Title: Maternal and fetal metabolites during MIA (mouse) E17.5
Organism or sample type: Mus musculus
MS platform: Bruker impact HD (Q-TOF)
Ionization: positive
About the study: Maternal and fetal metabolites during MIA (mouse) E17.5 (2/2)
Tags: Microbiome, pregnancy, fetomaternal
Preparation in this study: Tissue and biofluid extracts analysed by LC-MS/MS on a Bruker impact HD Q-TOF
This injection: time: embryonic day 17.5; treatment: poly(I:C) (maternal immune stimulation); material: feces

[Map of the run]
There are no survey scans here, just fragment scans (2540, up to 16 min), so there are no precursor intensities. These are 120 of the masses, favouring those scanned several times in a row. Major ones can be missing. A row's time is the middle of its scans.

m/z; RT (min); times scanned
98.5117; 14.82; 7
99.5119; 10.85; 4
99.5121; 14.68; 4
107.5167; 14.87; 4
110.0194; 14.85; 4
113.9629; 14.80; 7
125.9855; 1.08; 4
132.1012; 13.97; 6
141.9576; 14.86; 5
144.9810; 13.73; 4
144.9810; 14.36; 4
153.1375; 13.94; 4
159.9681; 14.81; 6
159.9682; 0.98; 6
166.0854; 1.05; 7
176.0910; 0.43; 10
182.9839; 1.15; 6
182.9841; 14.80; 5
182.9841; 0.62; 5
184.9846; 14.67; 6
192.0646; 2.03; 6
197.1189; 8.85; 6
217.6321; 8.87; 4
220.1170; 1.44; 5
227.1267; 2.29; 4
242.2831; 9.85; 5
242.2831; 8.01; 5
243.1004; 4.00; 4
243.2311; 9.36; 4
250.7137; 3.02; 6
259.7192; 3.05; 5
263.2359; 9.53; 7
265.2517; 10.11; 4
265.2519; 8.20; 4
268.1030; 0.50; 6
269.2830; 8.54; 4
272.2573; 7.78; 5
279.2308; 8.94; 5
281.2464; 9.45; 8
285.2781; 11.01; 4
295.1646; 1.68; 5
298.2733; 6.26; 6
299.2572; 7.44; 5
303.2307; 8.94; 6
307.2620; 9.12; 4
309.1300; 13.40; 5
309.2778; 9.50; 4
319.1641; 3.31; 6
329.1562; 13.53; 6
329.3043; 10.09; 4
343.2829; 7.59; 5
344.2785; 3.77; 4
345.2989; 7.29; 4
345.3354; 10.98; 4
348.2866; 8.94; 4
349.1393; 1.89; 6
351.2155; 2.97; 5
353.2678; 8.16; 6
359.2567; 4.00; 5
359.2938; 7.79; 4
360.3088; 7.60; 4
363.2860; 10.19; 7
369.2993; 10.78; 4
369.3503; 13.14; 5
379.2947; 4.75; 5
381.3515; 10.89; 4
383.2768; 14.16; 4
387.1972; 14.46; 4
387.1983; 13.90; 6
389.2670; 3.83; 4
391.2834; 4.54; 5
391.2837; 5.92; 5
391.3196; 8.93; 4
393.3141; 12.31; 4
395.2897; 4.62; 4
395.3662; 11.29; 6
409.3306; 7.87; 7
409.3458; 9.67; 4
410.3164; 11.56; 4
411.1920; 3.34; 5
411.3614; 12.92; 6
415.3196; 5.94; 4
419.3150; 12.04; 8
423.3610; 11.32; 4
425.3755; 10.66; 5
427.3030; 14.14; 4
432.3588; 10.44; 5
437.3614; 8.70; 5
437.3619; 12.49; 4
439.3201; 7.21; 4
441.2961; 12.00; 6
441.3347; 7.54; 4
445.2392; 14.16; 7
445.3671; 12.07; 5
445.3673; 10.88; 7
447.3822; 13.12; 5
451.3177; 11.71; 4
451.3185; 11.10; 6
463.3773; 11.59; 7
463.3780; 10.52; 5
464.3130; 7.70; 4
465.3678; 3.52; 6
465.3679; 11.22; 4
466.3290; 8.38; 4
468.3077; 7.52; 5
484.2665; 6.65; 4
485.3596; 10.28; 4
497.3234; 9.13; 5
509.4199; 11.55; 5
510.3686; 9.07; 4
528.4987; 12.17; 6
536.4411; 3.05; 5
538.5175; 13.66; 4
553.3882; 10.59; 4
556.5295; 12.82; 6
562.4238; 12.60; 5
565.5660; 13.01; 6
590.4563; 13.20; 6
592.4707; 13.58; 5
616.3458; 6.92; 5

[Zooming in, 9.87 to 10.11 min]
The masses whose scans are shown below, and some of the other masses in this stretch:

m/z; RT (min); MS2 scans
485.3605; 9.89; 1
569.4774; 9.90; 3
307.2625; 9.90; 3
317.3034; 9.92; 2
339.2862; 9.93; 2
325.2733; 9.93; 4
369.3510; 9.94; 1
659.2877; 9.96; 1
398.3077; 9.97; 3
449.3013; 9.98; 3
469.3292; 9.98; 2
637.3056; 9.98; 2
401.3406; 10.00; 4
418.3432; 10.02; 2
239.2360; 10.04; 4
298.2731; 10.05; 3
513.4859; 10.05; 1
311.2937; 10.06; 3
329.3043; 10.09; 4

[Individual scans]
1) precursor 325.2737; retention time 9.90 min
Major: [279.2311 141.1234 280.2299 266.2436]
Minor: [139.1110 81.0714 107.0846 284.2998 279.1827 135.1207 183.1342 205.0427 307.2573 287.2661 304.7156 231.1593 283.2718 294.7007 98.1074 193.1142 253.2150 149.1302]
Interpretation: Best ion formula, uncertain: C20H37O3+. Much of the strong signal is not assigned to this ion.

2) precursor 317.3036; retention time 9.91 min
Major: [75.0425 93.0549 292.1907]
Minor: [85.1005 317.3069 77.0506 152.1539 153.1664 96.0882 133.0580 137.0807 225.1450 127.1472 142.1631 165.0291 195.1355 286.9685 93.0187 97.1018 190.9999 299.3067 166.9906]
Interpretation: Best ion formula, uncertain: C19H41O3+. Much of the strong signal is not assigned to this ion.

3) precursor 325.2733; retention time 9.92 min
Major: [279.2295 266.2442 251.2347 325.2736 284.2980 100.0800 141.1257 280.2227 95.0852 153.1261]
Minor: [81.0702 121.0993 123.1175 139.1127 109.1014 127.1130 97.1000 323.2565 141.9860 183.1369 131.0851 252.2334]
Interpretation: Best ion formula, uncertain: C20H37O3+.

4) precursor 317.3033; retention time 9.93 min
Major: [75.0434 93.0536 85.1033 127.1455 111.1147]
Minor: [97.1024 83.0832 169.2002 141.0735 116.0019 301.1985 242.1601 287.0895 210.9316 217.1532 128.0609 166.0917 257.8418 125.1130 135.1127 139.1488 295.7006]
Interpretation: Ion C19H41O3+, likely [M+H]+ of C19H40O3; structure open.

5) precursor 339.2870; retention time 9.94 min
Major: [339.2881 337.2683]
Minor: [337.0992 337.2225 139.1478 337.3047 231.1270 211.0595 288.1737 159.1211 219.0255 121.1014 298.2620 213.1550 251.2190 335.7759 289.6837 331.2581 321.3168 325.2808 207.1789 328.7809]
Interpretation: Elutes with scan 4, and the two masses fit one molecule, C19H40O3, as [M+H]+ there and [M+Na]+ here. Without that clue: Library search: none. No formula scored well. Fragments with one fitting formula: 139.1478 C10H19+, 121.1014 C9H13+.

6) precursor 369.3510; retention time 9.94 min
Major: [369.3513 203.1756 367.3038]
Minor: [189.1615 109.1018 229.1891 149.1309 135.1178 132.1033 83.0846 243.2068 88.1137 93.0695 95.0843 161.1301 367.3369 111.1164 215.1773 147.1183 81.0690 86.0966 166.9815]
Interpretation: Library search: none. No formula scored well. Fragments with one fitting formula: 149.1309 C11H17+, 111.1164 C8H15+, 95.0843 C7H11+, 93.0695 C7H9+, 86.0966 C5H12N+, 83.0846 C6H11+, 81.0690 C6H9+. Often a marker: 86.0966 (leucine or isoleucine immonium); isomers are possible.

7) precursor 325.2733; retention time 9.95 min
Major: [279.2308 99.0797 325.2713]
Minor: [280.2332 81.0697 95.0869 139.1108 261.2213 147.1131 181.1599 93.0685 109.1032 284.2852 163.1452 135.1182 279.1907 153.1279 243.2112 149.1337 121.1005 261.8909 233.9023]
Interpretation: Composition C20H37O3+; not identified further. This scan alone may not settle the call.
Fragment ions: m/z 81.0697 C6H9+; m/z 93.0685 C7H9+; m/z 99.0797 C6H11O+; m/z 121.1005 C9H13+; m/z 139.1108 C9H15O+; m/z 261.2213 C18H29O+; m/z 279.2308 C18H31O2+ (C2H6O lost); m/z 325.2713 C20H37O3+ precursor

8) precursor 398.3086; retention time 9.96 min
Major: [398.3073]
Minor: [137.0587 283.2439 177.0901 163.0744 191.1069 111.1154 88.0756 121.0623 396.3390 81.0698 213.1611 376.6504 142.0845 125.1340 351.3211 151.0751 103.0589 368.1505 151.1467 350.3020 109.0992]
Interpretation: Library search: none. No formula scored well. Fragments with one fitting formula: 151.1467 C11H19+, 111.1154 C8H15+, 88.0756 C4H10NO+, 81.0698 C6H9+.

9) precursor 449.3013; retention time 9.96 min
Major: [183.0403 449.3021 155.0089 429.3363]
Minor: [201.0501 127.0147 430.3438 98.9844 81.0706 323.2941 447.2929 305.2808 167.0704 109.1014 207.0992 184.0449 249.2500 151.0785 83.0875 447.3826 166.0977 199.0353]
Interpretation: Best ion formula, uncertain: C23H46O6P+.
Fragment ions: m/z 98.9844 H4O4P+; m/z 109.1014 C8H13+; m/z 127.0147 C2H8O4P+; m/z 155.0089 C3H8O5P+; m/z 167.0704 C9H11O3+; m/z 183.0403 C5H12O5P+; m/z 201.0501 C5H14O6P+; m/z 207.0992 C12H15O3+; m/z 305.2808 C21H37O+; m/z 323.2941 C21H39O2+; m/z 449.3021 C23H46O6P+ precursor
Structure candidates for C23H45O6P [M+H]+, most likely first: CCCCCC=CCC=CCCCCCCCCOCC(O)COP(=O)(O)OCC (in silico) 10%; CCCCCCCCC=CCCCCCCCC1OCC(COP(=O)(OC)OC)O1 5%; something else 85%

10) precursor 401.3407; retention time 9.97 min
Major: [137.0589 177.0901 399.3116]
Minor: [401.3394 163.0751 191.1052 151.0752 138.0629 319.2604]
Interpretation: Composition C27H45O2+; not identified further. Class: Prenol lipids.
Fragment ions: m/z 137.0589 C8H9O2+; m/z 151.0752 C9H11O2+; m/z 163.0751 C10H11O2+; m/z 177.0901 C11H13O2+; m/z 191.1052 C12H15O2+; m/z 401.3394 C27H45O2+ precursor

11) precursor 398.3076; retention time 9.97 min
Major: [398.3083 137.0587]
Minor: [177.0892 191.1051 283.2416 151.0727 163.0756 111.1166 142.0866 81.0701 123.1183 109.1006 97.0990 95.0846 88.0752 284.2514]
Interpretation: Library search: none. Tentative formulas, best first: C23H44NO2S+, score 0.15. Fragments with one fitting formula: 111.1166 C8H15+, 81.0701 C6H9+.

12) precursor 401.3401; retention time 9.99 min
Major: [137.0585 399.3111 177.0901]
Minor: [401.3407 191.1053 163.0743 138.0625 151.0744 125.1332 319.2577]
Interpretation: Composition C27H45O2+; not identified further.
Fragment ions: m/z 137.0585 C8H9O2+; m/z 151.0744 C9H11O2+; m/z 163.0743 C10H11O2+; m/z 177.0901 C11H13O2+; m/z 191.1053 C12H15O2+; m/z 401.3407 C27H45O2+ precursor

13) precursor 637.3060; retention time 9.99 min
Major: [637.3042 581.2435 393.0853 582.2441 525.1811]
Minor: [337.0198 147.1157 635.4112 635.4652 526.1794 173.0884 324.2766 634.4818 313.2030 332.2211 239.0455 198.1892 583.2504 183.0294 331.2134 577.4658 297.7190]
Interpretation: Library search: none. No formula scored well. Losses from the precursor: C4H8 to 581.2435. Fragments with one fitting formula: 147.1157 C11H15+.

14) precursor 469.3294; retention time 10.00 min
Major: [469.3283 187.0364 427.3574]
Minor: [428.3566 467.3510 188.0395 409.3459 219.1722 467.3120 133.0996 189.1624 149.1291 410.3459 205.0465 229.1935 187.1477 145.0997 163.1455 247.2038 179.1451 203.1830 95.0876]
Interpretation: Best ion formula, uncertain: C28H46NaO4+.

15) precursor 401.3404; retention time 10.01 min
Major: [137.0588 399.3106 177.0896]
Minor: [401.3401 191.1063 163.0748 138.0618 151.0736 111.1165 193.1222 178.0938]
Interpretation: Composition C27H45O2+; not identified further. Class: Prenol lipids.
Fragment ions: m/z 111.1165 C8H15+; m/z 137.0588 C8H9O2+; m/z 151.0736 C9H11O2+; m/z 163.0748 C10H11O2+; m/z 177.0896 C11H13O2+; m/z 191.1063 C12H15O2+; m/z 401.3401 C27H45O2+ precursor

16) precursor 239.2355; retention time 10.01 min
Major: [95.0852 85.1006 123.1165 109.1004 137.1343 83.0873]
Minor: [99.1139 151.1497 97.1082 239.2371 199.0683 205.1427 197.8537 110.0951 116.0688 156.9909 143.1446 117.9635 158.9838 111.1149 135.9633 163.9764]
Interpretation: Composition C16H31O+; not identified further. May be an in-source fragment.
Fragment ions: m/z 85.1006 C6H13+; m/z 95.0852 C7H11+; m/z 109.1004 C8H13+; m/z 123.1165 C9H15+; m/z 239.2371 C16H31O+ precursor

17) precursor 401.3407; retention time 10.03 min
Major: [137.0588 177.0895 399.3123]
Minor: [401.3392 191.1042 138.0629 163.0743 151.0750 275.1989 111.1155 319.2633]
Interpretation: Composition C27H45O2+; not identified further.
Fragment ions: m/z 137.0588 C8H9O2+; m/z 151.0750 C9H11O2+; m/z 163.0743 C10H11O2+; m/z 177.0895 C11H13O2+; m/z 401.3392 C27H45O2+ precursor

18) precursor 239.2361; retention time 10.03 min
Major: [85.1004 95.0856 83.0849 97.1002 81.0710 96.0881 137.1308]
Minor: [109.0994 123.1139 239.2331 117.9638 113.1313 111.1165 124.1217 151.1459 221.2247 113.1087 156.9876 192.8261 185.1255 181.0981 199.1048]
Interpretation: Composition C16H31O+; not identified further. Class: Fatty Acyls. May be an in-source fragment.
Fragment ions: m/z 83.0849 C6H11+; m/z 85.1004 C6H13+; m/z 95.0856 C7H11+; m/z 97.1002 C7H13+; m/z 111.1165 C8H15+; m/z 113.1313 C8H17+; m/z 137.1308 C10H17+; m/z 221.2247 C16H29+ (H2O lost); m/z 239.2331 C16H31O+ precursor

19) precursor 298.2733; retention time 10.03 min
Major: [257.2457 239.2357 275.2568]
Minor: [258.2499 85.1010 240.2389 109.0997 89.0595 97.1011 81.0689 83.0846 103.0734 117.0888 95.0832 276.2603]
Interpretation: Composition C18H36NO2+; not identified further.
Fragment ions: m/z 81.0689 C6H9+; m/z 83.0846 C6H11+; m/z 85.1010 C6H13+; m/z 97.1011 C7H13+; m/z 109.0997 C8H13+; m/z 239.2357 C16H31O+ (C2H5NO lost); m/z 257.2457 C16H33O2+ (C2H3N lost)

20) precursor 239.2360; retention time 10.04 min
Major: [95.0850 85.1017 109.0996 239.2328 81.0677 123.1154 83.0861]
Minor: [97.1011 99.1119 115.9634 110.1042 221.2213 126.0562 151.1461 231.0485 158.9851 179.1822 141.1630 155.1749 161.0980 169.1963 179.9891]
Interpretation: Composition C16H31O+; not identified further. May be an in-source fragment.
Fragment ions: m/z 83.0861 C6H11+; m/z 85.1017 C6H13+; m/z 95.0850 C7H11+; m/z 97.1011 C7H13+; m/z 109.0996 C8H13+; m/z 123.1154 C9H15+; m/z 141.1630 C10H21+ (C6H10O lost); m/z 239.2328 C16H31O+ precursor

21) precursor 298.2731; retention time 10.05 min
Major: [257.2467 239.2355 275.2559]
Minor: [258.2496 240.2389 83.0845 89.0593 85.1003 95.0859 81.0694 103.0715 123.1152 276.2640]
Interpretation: Composition C18H36NO2+; not identified further.
Fragment ions: m/z 81.0694 C6H9+; m/z 83.0845 C6H11+; m/z 85.1003 C6H13+; m/z 95.0859 C7H11+; m/z 239.2355 C16H31O+ (C2H5NO lost); m/z 257.2467 C16H33O2+ (C2H3N lost)

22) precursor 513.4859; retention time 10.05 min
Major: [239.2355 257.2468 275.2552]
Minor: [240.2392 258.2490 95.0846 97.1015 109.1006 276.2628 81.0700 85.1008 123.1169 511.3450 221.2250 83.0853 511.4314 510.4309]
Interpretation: Composition C32H65O4+; not identified further. Class: Fatty Acyls.
Fragment ions: m/z 81.0700 C6H9+; m/z 83.0853 C6H11+; m/z 85.1008 C6H13+; m/z 95.0846 C7H11+; m/z 97.1015 C7H13+; m/z 109.1006 C8H13+; m/z 123.1169 C9H15+; m/z 221.2250 C16H29+; m/z 239.2355 C16H31O+; m/z 257.2468 C16H33O2+; m/z 275.2552 C16H35O3+

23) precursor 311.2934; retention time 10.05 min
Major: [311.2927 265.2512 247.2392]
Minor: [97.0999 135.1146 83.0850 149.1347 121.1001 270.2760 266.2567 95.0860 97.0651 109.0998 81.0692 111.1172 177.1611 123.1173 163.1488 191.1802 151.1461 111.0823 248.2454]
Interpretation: Ion C20H39O2+, likely [M+H]+ of C20H38O2; structure open. Class: Fatty Acyls.
Fragment ions: m/z 81.0692 C6H9+; m/z 83.0850 C6H11+; m/z 95.0860 C7H11+; m/z 97.0651 C6H9O+; m/z 97.0999 C7H13+; m/z 109.0998 C8H13+; m/z 111.1172 C8H15+; m/z 121.1001 C9H13+; m/z 247.2392 C18H31+; m/z 265.2512 C18H33O+ (C2H6O lost); m/z 311.2927 C20H39O2+ precursor

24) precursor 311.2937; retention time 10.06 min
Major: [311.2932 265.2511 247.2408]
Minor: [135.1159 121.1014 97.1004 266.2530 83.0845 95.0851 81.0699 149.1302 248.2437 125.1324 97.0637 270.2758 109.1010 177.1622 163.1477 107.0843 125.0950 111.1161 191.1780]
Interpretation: Ion C20H39O2+, likely [M+H]+ of C20H38O2; structure open.
Fragment ions: m/z 81.0699 C6H9+; m/z 83.0845 C6H11+; m/z 95.0851 C7H11+; m/z 97.0637 C6H9O+; m/z 97.1004 C7H13+; m/z 107.0843 C8H11+; m/z 109.1010 C8H13+; m/z 111.1161 C8H15+; m/z 121.1014 C9H13+; m/z 125.0950 C8H13O+; m/z 125.1324 C9H17+; m/z 135.1159 C10H15+; m/z 163.1477 C12H19+; m/z 247.2408 C18H31+; m/z 265.2511 C18H33O+ (C2H6O lost); m/z 311.2932 C20H39O2+ precursor

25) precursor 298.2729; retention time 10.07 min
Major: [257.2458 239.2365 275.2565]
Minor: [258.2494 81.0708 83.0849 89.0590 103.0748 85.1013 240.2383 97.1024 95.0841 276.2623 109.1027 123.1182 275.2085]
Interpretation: Composition C18H36NO2+; not identified further.
Fragment ions: m/z 83.0849 C6H11+; m/z 85.1013 C6H13+; m/z 95.0841 C7H11+; m/z 103.0748 C5H11O2+; m/z 239.2365 C16H31O+ (C2H5NO lost); m/z 257.2458 C16H33O2+ (C2H3N lost)

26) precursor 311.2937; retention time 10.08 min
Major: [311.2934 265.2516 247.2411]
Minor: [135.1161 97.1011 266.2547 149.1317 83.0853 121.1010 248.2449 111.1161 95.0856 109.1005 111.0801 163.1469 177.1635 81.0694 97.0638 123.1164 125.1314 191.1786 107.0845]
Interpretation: FA 18:1 ethyl ester, C20H38O2, [M+H]+ (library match). (fatty acid ester).
Fragment ions: m/z 81.0694 C6H9+; m/z 83.0853 C6H11+; m/z 95.0856 C7H11+; m/z 97.0638 C6H9O+; m/z 97.1011 C7H13+; m/z 107.0845 C8H11+; m/z 109.1005 C8H13+; m/z 111.0801 C7H11O+; m/z 111.1161 C8H15+; m/z 121.1010 C9H13+; m/z 123.1164 C9H15+; m/z 125.1314 C9H17+; m/z 135.1161 C10H15+; m/z 149.1317 C11H17+; m/z 163.1469 C12H19+; m/z 247.2411 C18H31+; m/z 265.2516 C18H33O+ (C2H6O lost); m/z 311.2934 C20H39O2+ precursor

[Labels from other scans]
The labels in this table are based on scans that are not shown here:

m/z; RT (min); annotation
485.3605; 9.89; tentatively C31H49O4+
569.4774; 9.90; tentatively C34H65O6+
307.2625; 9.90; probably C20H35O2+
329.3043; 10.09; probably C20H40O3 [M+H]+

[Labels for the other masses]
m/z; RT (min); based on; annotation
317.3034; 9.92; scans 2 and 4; probably C19H40O3 [M+H]+
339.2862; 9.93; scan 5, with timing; probably [M+Na]+ of the molecule that gives 317.3034 (C19H40O3)
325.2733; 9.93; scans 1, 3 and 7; tentatively C20H37O3+ (the spectrum may be mixed)
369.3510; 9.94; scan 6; no label
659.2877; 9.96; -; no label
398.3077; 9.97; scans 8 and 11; no label
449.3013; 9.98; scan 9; tentatively C23H46O6P+
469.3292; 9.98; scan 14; tentatively C28H46NaO4+
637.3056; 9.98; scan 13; no label
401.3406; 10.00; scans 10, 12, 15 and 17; C27H45O2+
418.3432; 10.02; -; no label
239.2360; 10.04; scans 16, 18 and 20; C16H31O+
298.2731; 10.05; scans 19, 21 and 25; C18H36NO2+
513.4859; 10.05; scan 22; C32H65O4+
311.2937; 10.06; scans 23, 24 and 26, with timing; putatively FA 18:1 ethyl ester, C20H38O2 [M+H]+, though it may just be [M+H-H2O]+ of the molecule that gives 329.3043 (C20H40O3)

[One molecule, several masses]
- At 9.92 min, 2 masses probably come from one molecule, C19H40O3: 317.3034 [M+H]+ and 339.2862 [M+Na]+.